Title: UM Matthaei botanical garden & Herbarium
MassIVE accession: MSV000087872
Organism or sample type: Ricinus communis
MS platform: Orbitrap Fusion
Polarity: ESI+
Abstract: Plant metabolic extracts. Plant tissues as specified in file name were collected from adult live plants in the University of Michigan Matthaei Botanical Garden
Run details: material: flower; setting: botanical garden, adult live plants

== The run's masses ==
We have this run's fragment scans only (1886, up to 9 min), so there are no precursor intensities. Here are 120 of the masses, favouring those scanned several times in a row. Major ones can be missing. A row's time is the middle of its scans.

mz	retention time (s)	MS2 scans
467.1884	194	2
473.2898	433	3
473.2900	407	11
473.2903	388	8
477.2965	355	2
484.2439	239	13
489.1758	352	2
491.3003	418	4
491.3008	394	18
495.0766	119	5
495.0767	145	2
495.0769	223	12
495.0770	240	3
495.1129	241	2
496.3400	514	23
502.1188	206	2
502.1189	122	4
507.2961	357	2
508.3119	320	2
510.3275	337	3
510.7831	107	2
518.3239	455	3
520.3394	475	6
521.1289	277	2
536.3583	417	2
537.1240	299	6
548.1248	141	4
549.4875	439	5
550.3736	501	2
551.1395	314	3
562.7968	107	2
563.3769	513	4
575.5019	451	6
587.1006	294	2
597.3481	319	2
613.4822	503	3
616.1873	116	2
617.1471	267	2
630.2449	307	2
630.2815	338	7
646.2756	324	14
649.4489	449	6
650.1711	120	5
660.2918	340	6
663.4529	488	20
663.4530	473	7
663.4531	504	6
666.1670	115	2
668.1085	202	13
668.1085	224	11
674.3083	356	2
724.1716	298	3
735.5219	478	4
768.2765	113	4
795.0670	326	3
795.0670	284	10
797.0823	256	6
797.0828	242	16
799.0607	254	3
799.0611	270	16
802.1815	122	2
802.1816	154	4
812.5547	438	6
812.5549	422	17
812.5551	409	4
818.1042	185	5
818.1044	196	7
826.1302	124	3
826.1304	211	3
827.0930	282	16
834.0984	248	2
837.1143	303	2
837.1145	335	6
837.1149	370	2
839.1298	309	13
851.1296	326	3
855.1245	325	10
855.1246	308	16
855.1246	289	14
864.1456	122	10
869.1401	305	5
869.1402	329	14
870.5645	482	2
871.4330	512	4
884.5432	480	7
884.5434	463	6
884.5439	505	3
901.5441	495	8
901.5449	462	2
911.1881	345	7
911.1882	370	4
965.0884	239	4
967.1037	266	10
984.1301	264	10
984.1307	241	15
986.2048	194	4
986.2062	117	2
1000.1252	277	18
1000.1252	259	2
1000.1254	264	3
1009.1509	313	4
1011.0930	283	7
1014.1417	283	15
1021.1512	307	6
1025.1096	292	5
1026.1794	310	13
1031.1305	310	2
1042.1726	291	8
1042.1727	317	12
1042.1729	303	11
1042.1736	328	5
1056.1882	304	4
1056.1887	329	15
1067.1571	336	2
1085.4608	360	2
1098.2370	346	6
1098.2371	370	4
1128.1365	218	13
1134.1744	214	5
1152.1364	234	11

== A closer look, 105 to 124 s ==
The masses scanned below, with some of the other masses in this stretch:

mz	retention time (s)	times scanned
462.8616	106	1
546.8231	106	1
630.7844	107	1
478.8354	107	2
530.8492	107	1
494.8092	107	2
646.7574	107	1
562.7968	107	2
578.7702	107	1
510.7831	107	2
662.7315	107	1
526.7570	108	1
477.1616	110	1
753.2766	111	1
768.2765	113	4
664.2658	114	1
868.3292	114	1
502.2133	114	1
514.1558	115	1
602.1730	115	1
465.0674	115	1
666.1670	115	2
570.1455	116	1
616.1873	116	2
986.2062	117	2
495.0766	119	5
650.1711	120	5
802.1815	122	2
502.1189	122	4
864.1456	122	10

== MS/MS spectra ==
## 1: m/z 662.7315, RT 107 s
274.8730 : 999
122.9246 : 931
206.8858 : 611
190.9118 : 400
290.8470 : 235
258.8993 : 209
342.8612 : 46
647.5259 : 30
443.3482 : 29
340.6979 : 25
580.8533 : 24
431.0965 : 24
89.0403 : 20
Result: Reads as inorganic or metal-containing ion. (p = 0.80)

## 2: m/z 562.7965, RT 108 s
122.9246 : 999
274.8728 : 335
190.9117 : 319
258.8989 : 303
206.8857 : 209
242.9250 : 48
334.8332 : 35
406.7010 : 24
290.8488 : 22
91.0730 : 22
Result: Reads as inorganic or metal-containing ion. (p = 0.80)

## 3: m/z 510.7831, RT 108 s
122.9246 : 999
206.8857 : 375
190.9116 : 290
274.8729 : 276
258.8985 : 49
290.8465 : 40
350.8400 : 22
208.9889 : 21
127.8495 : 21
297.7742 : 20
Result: Reads as inorganic or metal-containing ion. (p = 0.80)

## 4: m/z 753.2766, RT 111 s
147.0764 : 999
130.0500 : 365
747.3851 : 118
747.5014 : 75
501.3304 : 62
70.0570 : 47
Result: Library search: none. No formula scored well. By mass alone: 147.0764 C5H11N2O3+, 130.0500 C5H8NO3+.

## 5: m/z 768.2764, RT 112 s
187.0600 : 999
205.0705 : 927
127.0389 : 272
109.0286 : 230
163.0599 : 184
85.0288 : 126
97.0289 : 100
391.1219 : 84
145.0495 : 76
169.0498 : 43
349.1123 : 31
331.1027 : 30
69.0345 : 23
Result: [M+NH4]+ of C28H46O23; a weak lead is CC(=O)OCC1OC(O)C(O)C(OC2OC(CO)C(O)C(OC3OC(CO)C(O)C(OC(C)=O)C3OC3OC(CO)C(O)C(O)C3O)C2O)C1O or something close to it. (p = 0.50). Likely class: Organooxygen compounds.
Peak formulas, by exact mass: 85.0288: C4H5O2+; 97.0289: C5H5O2+; 109.0286: C6H5O2+; 145.0495: C6H9O4+; 163.0599: C6H11O5+; 169.0498: C8H9O4+; 187.0600: C8H11O5+; 205.0705: C8H13O6+; 391.1219: C16H23O11+

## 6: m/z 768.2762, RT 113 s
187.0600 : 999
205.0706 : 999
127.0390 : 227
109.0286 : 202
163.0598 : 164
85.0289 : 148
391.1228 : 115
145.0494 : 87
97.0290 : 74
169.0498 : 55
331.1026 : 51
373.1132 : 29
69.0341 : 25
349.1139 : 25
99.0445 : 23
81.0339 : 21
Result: [M+NH4]+ of C28H46O23; a weak lead is CC(=O)OCC1OC(O)C(O)C(OC2OC(CO)C(O)C(OC3OC(CO)C(O)C(OC(C)=O)C3OC3OC(CO)C(O)C(O)C3O)C2O)C1O or something close to it. (p = 0.50). Likely class: Organooxygen compounds.
Peak formulas, by exact mass: 85.0289: C4H5O2+; 97.0290: C5H5O2+; 109.0286: C6H5O2+; 145.0494: C6H9O4+; 163.0598: C6H11O5+; 169.0498: C8H9O4+; 187.0600: C8H11O5+; 205.0706: C8H13O6+; 331.1026: C14H19O9+; 391.1228: C16H23O11+

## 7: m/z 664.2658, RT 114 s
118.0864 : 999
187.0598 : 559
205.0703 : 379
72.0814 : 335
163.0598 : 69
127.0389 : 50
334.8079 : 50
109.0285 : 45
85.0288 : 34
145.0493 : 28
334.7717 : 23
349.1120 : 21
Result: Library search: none. No formula scored well. By mass alone: 118.0864 C5H12NO2+, 72.0814 C4H10N+.

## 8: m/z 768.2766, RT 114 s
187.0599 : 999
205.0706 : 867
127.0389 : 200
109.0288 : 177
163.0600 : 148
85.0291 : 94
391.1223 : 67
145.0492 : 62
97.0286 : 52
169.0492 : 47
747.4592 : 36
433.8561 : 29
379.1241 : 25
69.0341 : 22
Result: [M+NH4]+ of C28H46O23; a weak lead is CC(=O)OCC1OC(O)C(O)C(OC2OC(CO)C(O)C(OC3OC(CO)C(O)C(OC(C)=O)C3OC3OC(CO)C(O)C(O)C3O)C2O)C1O or something close to it. (p = 0.50). Likely class: Organooxygen compounds.
Peak formulas, by exact mass: 85.0291: C4H5O2+; 97.0286: C5H5O2+; 109.0288: C6H5O2+; 145.0492: C6H9O4+; 163.0600: C6H11O5+; 169.0492: C8H9O4+; 187.0599: C8H11O5+; 205.0706: C8H13O6+; 391.1223: C16H23O11+

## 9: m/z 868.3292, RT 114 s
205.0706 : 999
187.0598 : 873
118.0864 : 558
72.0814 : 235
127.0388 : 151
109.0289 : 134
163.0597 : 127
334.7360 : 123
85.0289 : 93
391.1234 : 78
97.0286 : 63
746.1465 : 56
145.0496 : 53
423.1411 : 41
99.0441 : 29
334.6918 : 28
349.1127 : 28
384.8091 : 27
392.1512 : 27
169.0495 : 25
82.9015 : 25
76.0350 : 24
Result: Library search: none. No formula scored well. By mass alone: 118.0864 C5H12NO2+, 109.0289 C6H5O2+, 97.0286 C5H5O2+, 85.0289 C4H5O2+, 72.0814 C4H10N+.

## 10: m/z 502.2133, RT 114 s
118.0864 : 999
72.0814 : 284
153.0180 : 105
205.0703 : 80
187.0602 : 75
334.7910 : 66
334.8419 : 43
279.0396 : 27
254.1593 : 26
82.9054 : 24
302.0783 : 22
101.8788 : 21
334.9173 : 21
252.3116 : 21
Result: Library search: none. Ranked ion formulas (unconfirmed): C19H36NO14+ 0.66. Under C19H36NO14+: fragment formulas: 205.0703 C8H13O6+, 187.0602 C8H11O5+, 153.0180 C7H5O4+.

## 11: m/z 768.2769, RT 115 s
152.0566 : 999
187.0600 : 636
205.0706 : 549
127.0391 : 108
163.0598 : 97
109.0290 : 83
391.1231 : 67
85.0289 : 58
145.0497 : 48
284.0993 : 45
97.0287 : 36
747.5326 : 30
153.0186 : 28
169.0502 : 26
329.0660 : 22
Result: Likely formula C28H46O23 ([M+NH4]+, ion C28H50NO23+). (p = 0.82).
Ranked candidates for C28H46O23 [M+NH4]+: CC(=O)OCC1OC(OC2(CO)OC(CO)C(O)C2O)C(O)C(OC2OC(COC(C)=O)C(OC3OC(CO)C(O)C(O)C3O)C(O)C2O)C1O: 0.34; CC(=O)OCC1OC(O)C(O)C(OC2OC(CO)C(O)C(OC3OC(CO)C(O)C(OC(C)=O)C3OC3OC(CO)C(O)C(O)C3O)C2O)C1O: 0.11; CC(=O)OCC1OC(OC2C(O)C(COC(C)=O)OC(OC3(CO)OC(CO)C(O)C3O)C2OC2OC(CO)C(O)C(O)C2O)C(O)C(O)C1O: 0.10; CC(=O)OC1C(OC2C(CO)OC(OC3C(O)C(CO)OC(OC4C(O)CC(O)(C(=O)O)OC4CCO)C3O)C(O)C2O)OC(CO)C(O)C1O: 0.09; other: 0.36
Peak formulas, by exact mass: 85.0289: C4H5O2+; 109.0290: C6H5O2+; 145.0497: C6H9O4+; 163.0598: C6H11O5+; 187.0600: C8H11O5+; 205.0706: C8H13O6+; 391.1231: C16H23O11+

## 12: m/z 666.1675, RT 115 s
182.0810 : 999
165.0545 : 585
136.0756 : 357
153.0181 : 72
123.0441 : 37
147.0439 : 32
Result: Ion formula probably C29H32NO17+. (p = 0.58).
Peak formulas, by exact mass: 136.0756: C8H10NO+; 153.0181: C7H5O4+; 165.0545: C9H9O3+; 182.0810: C9H12NO3+

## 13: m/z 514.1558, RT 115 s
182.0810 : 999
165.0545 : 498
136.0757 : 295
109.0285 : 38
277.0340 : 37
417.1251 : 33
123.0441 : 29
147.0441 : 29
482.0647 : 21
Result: Ion formula probably C22H28NO13+. This ion alone may not settle the call. (p = 0.69).
Peak formulas, by exact mass: 136.0757: C8H10NO+; 165.0545: C9H9O3+; 182.0810: C9H12NO3+

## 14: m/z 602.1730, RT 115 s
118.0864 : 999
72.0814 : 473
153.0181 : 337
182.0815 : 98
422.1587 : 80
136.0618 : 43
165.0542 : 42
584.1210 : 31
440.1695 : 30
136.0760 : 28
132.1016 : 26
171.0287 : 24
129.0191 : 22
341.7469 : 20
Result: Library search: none. Ranked ion formulas (unconfirmed): C25H32NO16+ 0.75. Under C25H32NO16+: fragments: 422.1587 C24H24NO6+, 182.0815 C9H12NO3+, 165.0542 C9H9O3+, 153.0181 C7H5O4+.

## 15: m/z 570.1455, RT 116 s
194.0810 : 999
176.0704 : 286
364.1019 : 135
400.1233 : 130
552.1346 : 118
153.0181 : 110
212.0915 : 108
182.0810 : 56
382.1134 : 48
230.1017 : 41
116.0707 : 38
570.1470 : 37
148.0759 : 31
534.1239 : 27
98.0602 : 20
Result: Formula only (level 4): ion C24H28NO15+; adduct uncertain.
Peak formulas, by exact mass: 153.0181: C7H5O4+; 176.0704: C10H10NO2+; 182.0810: C9H12NO3+; 194.0810: C10H12NO3+; 212.0915: C10H14NO4+; 230.1017: C10H16NO5+; 364.1019: C17H18NO8+; 382.1134: C17H20NO9+; 400.1233: C17H22NO10+; 552.1346: C24H26NO14+; 570.1470: C24H28NO15+ precursor

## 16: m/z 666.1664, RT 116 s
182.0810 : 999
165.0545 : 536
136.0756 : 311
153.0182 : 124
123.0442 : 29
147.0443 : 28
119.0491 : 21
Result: Ion formula probably C29H32NO17+. (p = 0.58).
Peak formulas, by exact mass: 136.0756: C8H10NO+; 153.0182: C7H5O4+; 165.0545: C9H9O3+; 182.0810: C9H12NO3+

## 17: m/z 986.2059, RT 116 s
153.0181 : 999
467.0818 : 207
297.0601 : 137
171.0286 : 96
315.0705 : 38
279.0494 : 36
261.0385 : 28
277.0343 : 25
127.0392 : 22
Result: Ion formula probably C40H44NO28+. (p = 0.58).
Peak formulas, by exact mass: 153.0181: C7H5O4+; 171.0286: C7H7O5+; 297.0601: C13H13O8+; 467.0818: C20H19O13+

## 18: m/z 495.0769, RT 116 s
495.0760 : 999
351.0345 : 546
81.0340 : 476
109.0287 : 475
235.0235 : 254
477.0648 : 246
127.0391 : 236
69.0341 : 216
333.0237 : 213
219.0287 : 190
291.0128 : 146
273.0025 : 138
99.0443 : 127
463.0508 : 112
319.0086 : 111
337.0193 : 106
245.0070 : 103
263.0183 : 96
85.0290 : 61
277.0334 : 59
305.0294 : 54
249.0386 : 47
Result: The ion is C21H19O14+. (p = 0.98).
Peak formulas, by exact mass: 69.0341: C4H5O+; 81.0340: C5H5O+; 85.0290: C4H5O2+; 99.0443: C5H7O2+; 109.0287: C6H5O2+; 219.0287: C11H7O5+; 235.0235: C11H7O6+; 249.0386: C12H9O6+; 263.0183: C12H7O7+; 277.0334: C13H9O7+; 291.0128: C13H7O8+; 305.0294: C14H9O8+; 333.0237: C15H9O9+; 337.0193: C14H9O10+; 351.0345: C15H11O10+; 463.0508: C20H15O13+; 477.0648: C21H17O13+; 495.0760: C21H19O14+ precursor

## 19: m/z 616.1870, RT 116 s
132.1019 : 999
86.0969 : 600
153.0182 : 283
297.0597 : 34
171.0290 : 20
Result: The ion is best explained as C26H34NO16+.
Peak formulas, by exact mass: 153.0182: C7H5O4+

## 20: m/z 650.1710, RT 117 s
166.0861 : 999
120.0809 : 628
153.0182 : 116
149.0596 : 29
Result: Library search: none. Ranked ion formulas (unconfirmed): C29H32NO16+ 0.90. Under C29H32NO16+: assigned product ions: 166.0861 C9H12NO2+, 153.0182 C7H5O4+.

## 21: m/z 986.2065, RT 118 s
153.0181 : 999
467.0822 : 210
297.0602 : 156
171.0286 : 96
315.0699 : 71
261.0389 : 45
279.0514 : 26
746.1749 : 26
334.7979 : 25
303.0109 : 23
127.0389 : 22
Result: Ion formula probably C40H44NO28+. (p = 0.58).
Peak formulas, by exact mass: 153.0181: C7H5O4+; 171.0286: C7H7O5+; 261.0389: C13H9O6+; 297.0602: C13H13O8+; 315.0699: C13H15O9+; 467.0822: C20H19O13+

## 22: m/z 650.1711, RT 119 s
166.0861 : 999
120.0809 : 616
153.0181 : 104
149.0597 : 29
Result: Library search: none. Ranked ion formulas (unconfirmed): C29H32NO16+ 0.89. Under C29H32NO16+: fragment formulas: 166.0861 C9H12NO2+, 153.0181 C7H5O4+.

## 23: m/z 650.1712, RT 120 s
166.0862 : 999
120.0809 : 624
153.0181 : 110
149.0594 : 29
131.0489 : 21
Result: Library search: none. Ranked ion formulas (unconfirmed): C29H32NO16+ 0.89. Under C29H32NO16+: assigned ions: 166.0862 C9H12NO2+, 153.0181 C7H5O4+.

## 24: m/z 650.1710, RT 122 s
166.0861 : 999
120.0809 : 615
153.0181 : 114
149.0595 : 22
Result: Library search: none. Ranked ion formulas (unconfirmed): C29H32NO16+ 0.89. Under C29H32NO16+: peaks explained: 166.0861 C9H12NO2+, 153.0181 C7H5O4+.

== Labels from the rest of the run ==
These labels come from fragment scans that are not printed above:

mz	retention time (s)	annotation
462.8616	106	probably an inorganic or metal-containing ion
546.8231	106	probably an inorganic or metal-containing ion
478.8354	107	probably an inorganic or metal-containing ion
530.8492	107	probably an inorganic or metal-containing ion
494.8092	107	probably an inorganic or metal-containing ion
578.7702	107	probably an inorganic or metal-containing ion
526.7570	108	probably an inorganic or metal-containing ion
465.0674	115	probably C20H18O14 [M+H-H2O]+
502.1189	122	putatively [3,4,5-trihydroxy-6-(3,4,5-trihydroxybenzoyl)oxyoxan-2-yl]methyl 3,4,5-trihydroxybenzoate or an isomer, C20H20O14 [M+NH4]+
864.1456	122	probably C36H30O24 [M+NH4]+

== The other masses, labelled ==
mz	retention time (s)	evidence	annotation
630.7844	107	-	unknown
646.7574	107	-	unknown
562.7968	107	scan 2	probably an inorganic or metal-containing ion
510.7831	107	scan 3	probably an inorganic or metal-containing ion
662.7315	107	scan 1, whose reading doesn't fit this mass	unknown
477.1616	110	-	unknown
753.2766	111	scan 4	unknown
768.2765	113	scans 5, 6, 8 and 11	tentatively CC(=O)OCC1OC(O)C(O)C(OC2OC(CO)C(O)C(OC3OC(CO)C(O)C(OC(C)=O)C3OC3OC(CO)C(O)C(O)C3O)C2O)C1O or an isomer, C28H46O23 [M+NH4]+
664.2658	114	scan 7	unknown
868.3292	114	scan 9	unknown
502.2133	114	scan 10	unknown
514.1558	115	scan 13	tentatively C22H28NO13+
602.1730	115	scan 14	unknown
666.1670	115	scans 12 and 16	tentatively C29H32NO17+
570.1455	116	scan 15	C24H28NO15+
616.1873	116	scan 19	C26H34NO16+
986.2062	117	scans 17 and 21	tentatively C40H44NO28+
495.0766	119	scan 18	C21H19O14+
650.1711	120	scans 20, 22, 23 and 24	unknown
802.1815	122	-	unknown